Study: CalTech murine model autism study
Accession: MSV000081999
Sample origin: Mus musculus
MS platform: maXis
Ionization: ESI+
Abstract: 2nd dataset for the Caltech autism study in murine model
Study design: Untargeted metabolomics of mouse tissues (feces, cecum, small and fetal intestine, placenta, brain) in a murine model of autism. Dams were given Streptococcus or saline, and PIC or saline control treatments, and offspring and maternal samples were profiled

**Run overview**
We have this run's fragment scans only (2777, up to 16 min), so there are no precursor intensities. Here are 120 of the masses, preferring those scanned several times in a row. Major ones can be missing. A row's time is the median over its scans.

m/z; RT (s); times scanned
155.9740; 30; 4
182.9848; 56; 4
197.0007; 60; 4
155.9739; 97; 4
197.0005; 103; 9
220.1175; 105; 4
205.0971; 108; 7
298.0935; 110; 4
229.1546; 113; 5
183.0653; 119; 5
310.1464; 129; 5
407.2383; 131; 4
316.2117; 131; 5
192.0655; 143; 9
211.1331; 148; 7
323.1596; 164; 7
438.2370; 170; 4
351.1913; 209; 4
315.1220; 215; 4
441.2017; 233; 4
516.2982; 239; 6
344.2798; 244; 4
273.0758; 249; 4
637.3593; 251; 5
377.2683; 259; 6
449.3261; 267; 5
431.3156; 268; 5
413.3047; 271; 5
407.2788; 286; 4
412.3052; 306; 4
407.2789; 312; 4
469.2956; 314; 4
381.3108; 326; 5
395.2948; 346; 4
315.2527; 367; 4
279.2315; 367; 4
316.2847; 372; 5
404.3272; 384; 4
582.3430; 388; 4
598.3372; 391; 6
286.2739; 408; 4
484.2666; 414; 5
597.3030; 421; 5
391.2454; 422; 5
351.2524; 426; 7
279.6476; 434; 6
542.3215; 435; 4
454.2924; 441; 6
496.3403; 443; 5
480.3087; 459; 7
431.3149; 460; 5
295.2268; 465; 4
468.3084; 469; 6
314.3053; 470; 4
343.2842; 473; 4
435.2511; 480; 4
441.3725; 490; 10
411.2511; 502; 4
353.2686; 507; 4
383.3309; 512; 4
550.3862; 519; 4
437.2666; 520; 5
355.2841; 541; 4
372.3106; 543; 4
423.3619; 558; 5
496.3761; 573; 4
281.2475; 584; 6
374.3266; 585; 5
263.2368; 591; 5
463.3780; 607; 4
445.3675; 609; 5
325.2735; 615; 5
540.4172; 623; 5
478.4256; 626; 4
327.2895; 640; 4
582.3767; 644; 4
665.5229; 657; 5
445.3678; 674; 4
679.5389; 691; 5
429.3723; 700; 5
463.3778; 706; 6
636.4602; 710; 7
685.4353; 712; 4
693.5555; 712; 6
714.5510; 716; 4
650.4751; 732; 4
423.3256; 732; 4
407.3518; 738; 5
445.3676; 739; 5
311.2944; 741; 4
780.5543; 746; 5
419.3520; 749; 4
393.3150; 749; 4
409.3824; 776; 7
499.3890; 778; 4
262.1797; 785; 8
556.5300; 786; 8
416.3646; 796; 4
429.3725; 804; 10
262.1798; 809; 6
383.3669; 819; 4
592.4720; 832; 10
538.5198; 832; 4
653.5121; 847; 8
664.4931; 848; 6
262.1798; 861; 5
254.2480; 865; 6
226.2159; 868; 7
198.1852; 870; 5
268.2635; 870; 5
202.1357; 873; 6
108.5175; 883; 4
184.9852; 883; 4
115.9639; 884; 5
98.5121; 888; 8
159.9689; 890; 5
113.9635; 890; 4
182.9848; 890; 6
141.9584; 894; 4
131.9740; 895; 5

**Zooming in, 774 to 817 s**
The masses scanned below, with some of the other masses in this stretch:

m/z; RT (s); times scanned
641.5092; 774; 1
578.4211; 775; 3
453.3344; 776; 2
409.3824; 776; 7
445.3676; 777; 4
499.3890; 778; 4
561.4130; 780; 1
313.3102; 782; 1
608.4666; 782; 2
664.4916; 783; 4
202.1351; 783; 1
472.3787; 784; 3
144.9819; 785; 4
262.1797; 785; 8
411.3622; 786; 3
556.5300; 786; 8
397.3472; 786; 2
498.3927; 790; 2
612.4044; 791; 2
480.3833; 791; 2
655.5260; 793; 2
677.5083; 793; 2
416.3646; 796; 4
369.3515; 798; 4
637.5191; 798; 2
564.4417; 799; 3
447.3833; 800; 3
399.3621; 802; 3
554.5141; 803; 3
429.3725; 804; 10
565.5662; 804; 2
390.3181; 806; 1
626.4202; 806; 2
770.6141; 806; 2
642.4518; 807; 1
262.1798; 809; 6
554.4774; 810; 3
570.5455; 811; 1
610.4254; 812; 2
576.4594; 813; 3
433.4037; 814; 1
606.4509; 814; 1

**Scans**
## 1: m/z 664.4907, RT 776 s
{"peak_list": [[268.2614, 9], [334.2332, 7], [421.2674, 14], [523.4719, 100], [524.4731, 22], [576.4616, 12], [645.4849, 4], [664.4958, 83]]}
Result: phosphatidylethanolamine; PE 30:0; C35H70NO8P; [M+H]+.
Fragment ions: m/z 523.4719 C33H63O4+ | m/z 576.4616 C35H62NO5+ | m/z 664.4958 C35H71NO8P+ precursor

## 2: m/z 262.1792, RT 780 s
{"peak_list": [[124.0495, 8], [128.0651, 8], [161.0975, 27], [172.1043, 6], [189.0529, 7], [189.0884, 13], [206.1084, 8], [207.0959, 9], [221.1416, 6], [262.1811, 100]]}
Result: Composition C16H24NO2+; not identified further. This scan alone may not settle the call.

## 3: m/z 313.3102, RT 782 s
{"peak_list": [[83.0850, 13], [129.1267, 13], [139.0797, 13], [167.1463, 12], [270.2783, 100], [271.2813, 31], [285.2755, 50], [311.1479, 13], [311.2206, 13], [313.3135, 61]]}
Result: Fragments with one fitting formula: 83.0850 C6H11+.

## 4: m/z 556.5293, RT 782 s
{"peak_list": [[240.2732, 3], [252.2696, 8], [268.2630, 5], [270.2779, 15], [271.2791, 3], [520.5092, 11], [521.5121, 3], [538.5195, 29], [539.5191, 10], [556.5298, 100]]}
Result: Likely formula C34H69NO4 ([M+H]+, ion C34H70NO4+). Class: Sphingolipids.
Fragment ions: m/z 268.2630 C17H34NO+ | m/z 520.5092 C34H66NO2+ | m/z 538.5195 C34H68NO3+ | m/z 556.5298 C34H70NO4+ precursor

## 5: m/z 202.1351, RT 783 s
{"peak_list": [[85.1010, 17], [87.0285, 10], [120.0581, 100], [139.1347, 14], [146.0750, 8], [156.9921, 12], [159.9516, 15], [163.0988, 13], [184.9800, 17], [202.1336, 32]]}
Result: Best ion formula, uncertain: C11H21ClN+. This scan alone may not settle the call.
Fragment ions: m/z 85.1010 C6H13+ | m/z 120.0581 C5H11ClN+ | m/z 202.1336 C11H21ClN+ precursor

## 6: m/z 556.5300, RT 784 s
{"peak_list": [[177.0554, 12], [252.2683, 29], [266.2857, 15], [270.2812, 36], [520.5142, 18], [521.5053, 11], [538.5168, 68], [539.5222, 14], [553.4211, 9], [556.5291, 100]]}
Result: Composition C34H70NO4+; not identified further.

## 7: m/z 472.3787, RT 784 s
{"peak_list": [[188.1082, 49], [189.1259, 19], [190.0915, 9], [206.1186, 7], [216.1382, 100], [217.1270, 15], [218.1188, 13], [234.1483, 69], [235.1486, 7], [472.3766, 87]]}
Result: Best ion formula, uncertain: C30H50NO3+. This scan alone may not settle the call.
Fragment ions: m/z 216.1382 C14H18NO+ | m/z 234.1483 C14H20NO2+ | m/z 472.3766 C30H50NO3+ precursor

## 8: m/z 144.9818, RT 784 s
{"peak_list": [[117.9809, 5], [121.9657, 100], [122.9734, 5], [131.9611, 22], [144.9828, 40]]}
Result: Likely inorganic or metal-containing ion.

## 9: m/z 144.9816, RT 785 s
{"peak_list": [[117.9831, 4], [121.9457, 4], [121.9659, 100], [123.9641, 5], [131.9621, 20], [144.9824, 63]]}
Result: Likely inorganic or metal-containing ion.

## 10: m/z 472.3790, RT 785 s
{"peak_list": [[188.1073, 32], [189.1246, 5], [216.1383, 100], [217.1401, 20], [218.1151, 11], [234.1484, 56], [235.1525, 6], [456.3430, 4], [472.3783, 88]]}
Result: Best ion formula, uncertain: C30H50NO3+.
Fragment ions: m/z 188.1073 C12H14NO+ | m/z 216.1383 C14H18NO+ | m/z 234.1484 C14H20NO2+ | m/z 472.3783 C30H50NO3+ precursor

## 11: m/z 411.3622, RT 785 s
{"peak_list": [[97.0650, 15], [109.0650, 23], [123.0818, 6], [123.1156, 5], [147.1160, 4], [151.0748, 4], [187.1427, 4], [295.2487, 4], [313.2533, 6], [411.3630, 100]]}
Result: Likely formula C29H46O ([M+H]+, ion C29H47O+).

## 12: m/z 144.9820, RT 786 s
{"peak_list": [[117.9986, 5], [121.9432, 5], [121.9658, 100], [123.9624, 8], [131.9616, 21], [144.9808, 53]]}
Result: Likely inorganic or metal-containing ion.

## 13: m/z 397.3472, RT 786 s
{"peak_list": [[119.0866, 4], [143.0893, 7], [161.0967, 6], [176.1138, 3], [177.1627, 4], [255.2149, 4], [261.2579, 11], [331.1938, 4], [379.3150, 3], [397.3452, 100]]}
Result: Best ion formula, uncertain: C28H45O+. This scan alone may not settle the call.

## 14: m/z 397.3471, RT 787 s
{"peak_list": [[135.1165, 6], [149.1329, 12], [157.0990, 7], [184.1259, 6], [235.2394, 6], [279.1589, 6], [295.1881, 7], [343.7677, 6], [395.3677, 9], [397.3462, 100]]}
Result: Best ion formula, uncertain: C28H45O+. This scan alone may not settle the call.

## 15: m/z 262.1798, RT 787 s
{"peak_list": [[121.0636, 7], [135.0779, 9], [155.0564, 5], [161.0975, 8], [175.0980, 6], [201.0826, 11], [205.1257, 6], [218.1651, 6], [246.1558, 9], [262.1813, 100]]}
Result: Best ion formula, uncertain: C16H24NO2+.

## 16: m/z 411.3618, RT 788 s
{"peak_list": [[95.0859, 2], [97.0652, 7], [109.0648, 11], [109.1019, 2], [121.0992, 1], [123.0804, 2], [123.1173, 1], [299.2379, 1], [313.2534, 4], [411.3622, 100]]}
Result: Likely formula C29H46O ([M+H]+, ion C29H47O+). Class: Steroids and steroid derivatives.
Candidates for C29H46O [M+H]+, with the chance of each: Stigmasta-4,22-dien-3-one, CCC(C=CC(C)C1CCC2C3CCC4=CC(=O)CCC4(C)C3CCC12C)C(C)C 21% | C=C(CCC(C)C1CCC2C3CCC4=CC(=O)CCC4(C)C3CCC12C)C(C)CC 3% | none of these 76%
Fragment ions: m/z 95.0859 C7H11+ | m/z 97.0652 C6H9O+ | m/z 109.0648 C7H9O+ | m/z 109.1019 C8H13+ | m/z 123.0804 C8H11O+ | m/z 123.1173 C9H15+ | m/z 299.2379 C21H31O+ | m/z 313.2534 C22H33O+ | m/z 411.3622 C29H47O+ precursor

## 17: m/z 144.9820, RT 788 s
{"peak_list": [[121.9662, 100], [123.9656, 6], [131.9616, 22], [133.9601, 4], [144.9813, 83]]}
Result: Likely inorganic or metal-containing ion.

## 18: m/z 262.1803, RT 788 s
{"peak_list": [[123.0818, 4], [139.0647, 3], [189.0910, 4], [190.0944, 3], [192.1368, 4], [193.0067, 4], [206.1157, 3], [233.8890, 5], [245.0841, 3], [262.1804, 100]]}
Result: Best ion formula, uncertain: C16H24NO2+. This scan alone may not settle the call.

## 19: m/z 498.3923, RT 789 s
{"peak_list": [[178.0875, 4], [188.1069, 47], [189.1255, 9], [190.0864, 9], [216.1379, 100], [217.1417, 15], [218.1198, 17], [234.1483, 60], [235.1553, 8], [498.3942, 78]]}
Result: Best ion formula, uncertain: C32H52NO3+.
Fragment ions: m/z 188.1069 C12H14NO+ | m/z 190.0864 C11H12NO2+ | m/z 216.1379 C14H18NO+ | m/z 234.1483 C14H20NO2+ | m/z 498.3942 C32H52NO3+ precursor

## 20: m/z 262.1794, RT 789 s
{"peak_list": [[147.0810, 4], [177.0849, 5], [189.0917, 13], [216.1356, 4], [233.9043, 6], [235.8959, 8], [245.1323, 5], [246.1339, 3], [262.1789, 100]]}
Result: Best ion formula, uncertain: C16H24NO2+.

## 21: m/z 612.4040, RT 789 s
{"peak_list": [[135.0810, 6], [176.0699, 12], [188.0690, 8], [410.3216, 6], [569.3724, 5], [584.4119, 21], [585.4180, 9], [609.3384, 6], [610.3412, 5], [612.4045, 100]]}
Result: Unassigned.

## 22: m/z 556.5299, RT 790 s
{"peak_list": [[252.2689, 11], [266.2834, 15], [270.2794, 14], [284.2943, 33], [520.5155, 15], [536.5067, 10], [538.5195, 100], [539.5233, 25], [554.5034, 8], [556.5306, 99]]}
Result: Likely the lipid Cer 34:0;O3 (C34H69NO4, [M+H]+).
Fragment ions: m/z 252.2689 C17H34N+ | m/z 266.2834 C18H36N+ | m/z 270.2794 C17H36NO+ | m/z 284.2943 C18H38NO+ | m/z 538.5195 C34H68NO3+ | m/z 556.5306 C34H70NO4+ precursor

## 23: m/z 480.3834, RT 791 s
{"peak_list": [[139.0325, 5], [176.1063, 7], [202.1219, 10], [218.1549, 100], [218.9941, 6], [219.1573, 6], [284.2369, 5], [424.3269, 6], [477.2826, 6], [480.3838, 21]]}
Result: Best ion formula, uncertain: C32H50NO2+.

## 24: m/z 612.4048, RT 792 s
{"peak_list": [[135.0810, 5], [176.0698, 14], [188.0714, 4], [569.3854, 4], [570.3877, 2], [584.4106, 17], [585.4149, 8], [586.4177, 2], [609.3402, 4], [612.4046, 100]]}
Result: Losses from the precursor: CO to 584.4106.

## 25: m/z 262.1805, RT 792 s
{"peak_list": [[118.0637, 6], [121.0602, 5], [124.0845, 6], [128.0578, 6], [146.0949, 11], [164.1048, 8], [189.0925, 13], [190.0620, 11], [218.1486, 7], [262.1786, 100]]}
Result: Best ion formula, uncertain: C16H24NO2+. This scan alone may not settle the call.

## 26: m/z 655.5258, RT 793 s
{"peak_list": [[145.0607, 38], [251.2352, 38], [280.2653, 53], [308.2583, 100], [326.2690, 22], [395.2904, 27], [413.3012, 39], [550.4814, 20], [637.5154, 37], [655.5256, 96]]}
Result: Likely formula C37H70N2O7 ([M+H]+, ion C37H71N2O7+). Class: Carboxylic acids and derivatives.
Fragment ions: m/z 145.0607 C5H9N2O3+ | m/z 308.2583 C19H34NO2+ | m/z 326.2690 C19H36NO3+ | m/z 395.2904 C22H39N2O4+ | m/z 413.3012 C22H41N2O5+ | m/z 550.4814 C34H64NO4+ | m/z 637.5154 C37H69N2O6+ | m/z 655.5256 C37H71N2O7+ precursor

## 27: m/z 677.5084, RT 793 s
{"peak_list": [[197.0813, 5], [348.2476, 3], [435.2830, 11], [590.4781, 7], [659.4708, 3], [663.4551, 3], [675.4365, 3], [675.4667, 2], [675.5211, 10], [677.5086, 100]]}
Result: Elutes with scan 26, and the two masses fit one molecule, C37H70N2O7, as [M+H]+ there and [M+Na]+ here. That would make the ion C37H70N2NaO7+.

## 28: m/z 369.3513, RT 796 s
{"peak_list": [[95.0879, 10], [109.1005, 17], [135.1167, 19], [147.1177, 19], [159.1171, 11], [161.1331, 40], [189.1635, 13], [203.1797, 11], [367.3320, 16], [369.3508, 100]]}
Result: Composition C27H45+; not identified further. Class: Steroids and steroid derivatives.
Fragment ions: m/z 109.1005 C8H13+ | m/z 135.1167 C10H15+ | m/z 147.1177 C11H15+ | m/z 159.1171 C12H15+ | m/z 161.1331 C12H17+ | m/z 189.1635 C14H21+ | m/z 203.1797 C15H23+ | m/z 369.3508 C27H45+ precursor

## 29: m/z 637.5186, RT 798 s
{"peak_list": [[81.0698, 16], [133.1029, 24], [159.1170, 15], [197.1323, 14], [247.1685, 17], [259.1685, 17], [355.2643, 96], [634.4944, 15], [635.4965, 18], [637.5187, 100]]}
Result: Best ion formula, uncertain: C42H69O4+.
Fragment ions: m/z 81.0698 C6H9+ | m/z 159.1170 C12H15+ | m/z 197.1323 C15H17+ | m/z 247.1685 C16H23O2+ | m/z 259.1685 C17H23O2+ | m/z 355.2643 C24H35O2+ | m/z 637.5187 C42H69O4+ precursor

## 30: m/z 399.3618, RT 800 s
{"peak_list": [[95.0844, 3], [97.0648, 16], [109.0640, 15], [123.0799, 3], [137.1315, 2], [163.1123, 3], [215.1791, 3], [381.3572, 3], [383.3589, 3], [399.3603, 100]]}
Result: Composition C28H47O+; not identified further. Class: Steroids and steroid derivatives.
Candidates for C28H46O [M+H]+, with the chance of each: CCC(C)CCCC(C)C1CCC2C3CCC4=CC(=O)CCC4(C)C3CCC12C 21% | campest-4-en-3-one, CC(C)C(C)CCC(C)C1CCC2C3CCC4=CC(=O)CCC4(C)C3CCC12C 9% | Dihydrotachysterol, CC1CCC(O)CC1=CC=C1CCCC2(C)C1CCC2C(C)C=CC(C)C(C)C 4% | CC(C)CCCC(C)C1CCC2C3C(C)CC4=CC(=O)CCC4(C)C3CCC12C 4% | CC(C)CCCC(C)C1CCC2C3CCC4=CC(=O)CCCC4(C)C3CCC12C 4% | none of these 58%
Fragment ions: m/z 97.0648 C6H9O+ | m/z 109.0640 C7H9O+ | m/z 123.0799 C8H11O+ | m/z 137.1315 C10H17+ | m/z 163.1123 C11H15O+ | m/z 215.1791 C16H23+ | m/z 399.3603 C28H47O+ precursor

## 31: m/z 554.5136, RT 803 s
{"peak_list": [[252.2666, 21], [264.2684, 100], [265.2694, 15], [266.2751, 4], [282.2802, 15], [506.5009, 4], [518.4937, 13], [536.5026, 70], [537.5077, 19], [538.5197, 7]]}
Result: Likely formula C34H67NO4 ([M+H]+, ion C34H68NO4+). Class: Organooxygen compounds.
Fragment ions: m/z 264.2684 C18H34N+ | m/z 518.4937 C34H64NO2+ | m/z 536.5026 C34H66NO3+

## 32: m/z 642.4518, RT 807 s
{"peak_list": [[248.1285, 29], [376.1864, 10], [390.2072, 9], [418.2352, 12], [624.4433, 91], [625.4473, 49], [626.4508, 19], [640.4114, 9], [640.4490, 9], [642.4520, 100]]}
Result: Ranked ion formulas (unconfirmed): C42H60NO4+ 0.88. If right, neutral C42H59NO4, [M+H]+. Under C42H60NO4+: assigned ions: 624.4433 C42H58NO3+, 390.2072 C25H28NO3+, 248.1285 C14H18NO3+.

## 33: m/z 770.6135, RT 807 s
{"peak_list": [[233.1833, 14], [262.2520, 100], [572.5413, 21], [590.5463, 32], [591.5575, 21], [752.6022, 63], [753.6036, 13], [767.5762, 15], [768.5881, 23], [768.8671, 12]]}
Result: Likely formula C44H83NO9 ([M+H]+, ion C44H84NO9+). Class: Sphingolipids.
Fragment ions: m/z 262.2520 C18H32N+ | m/z 572.5413 C38H70NO2+ | m/z 752.6022 C44H82NO8+

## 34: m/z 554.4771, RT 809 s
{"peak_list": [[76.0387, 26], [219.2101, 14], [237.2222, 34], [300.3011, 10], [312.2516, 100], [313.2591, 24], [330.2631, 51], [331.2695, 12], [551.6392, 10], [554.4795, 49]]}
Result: Composition C33H64NO5+; not identified further.

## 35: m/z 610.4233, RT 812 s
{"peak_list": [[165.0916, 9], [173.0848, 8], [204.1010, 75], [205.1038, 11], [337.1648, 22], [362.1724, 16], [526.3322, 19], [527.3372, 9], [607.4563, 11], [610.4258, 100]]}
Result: Fragments with one fitting formula: 165.0916 C10H13O2+.

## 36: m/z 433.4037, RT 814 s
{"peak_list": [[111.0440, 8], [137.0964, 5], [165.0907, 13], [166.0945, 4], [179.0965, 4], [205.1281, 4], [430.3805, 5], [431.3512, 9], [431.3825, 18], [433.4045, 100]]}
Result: Fragments with one fitting formula: 137.0964 C9H13O+, 111.0440 C6H7O2+.

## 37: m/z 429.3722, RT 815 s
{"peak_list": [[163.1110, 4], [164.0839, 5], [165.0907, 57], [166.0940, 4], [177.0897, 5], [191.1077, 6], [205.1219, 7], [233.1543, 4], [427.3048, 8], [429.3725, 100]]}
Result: Composition C29H49O2+; not identified further.
Fragment ions: m/z 163.1110 C11H15O+ | m/z 165.0907 C10H13O2+ | m/z 205.1219 C13H17O2+ | m/z 233.1543 C15H21O2+ | m/z 429.3725 C29H49O2+ precursor

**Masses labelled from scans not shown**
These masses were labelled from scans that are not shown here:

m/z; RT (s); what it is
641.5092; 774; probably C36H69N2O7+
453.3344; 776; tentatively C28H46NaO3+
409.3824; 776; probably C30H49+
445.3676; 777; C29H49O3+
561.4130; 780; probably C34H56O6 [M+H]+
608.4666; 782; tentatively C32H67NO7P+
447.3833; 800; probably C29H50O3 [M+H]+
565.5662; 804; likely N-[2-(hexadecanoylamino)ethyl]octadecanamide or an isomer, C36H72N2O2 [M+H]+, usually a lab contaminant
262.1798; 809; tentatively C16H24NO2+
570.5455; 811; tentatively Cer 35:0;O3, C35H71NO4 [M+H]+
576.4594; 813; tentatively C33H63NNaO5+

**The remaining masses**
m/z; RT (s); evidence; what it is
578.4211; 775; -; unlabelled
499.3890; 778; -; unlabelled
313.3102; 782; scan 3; unlabelled
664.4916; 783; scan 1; PE 30:0, C35H70NO8P [M+H]+
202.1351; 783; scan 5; tentatively C11H21ClN+
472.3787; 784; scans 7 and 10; tentatively C30H50NO3+
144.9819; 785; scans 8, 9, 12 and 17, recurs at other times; probably an inorganic or metal-containing ion (perhaps background, or a peak's tail)
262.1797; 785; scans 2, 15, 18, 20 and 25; probably C16H24NO2+
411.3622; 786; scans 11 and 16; probably C29H46O [M+H]+
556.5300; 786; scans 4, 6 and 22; likely Cer 34:0;O3, C34H69NO4 [M+H]+
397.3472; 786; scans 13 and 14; tentatively C28H45O+
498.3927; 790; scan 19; tentatively C32H52NO3+
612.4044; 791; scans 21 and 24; unlabelled
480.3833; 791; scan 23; tentatively C32H50NO2+
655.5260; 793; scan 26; probably C37H70N2O7 [M+H]+
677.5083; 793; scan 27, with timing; probably [M+Na]+ of the molecule that gives 655.5260 (C37H70N2O7)
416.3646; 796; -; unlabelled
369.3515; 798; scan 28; C27H45+
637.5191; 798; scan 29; tentatively C42H69O4+
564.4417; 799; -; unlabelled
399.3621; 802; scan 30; C28H47O+
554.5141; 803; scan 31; probably C34H67NO4 [M+H]+
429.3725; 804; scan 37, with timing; probably [M+H-H2O]+ of the molecule that gives 447.3833 (C29H50O3)
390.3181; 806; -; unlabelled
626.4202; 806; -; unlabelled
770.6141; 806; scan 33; probably C44H83NO9 [M+H]+
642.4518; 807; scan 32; unlabelled
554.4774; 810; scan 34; probably C33H64NO5+
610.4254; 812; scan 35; unlabelled
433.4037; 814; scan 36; unlabelled
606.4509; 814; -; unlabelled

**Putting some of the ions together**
- At 793 s, 2 masses probably come from one molecule, C37H70N2O7: 655.5260 [M+H]+ and 677.5083 [M+Na]+.
- At 800 s, 2 masses probably come from one molecule, C29H50O3: 447.3833 [M+H]+ and 429.3725 [M+H-H2O]+.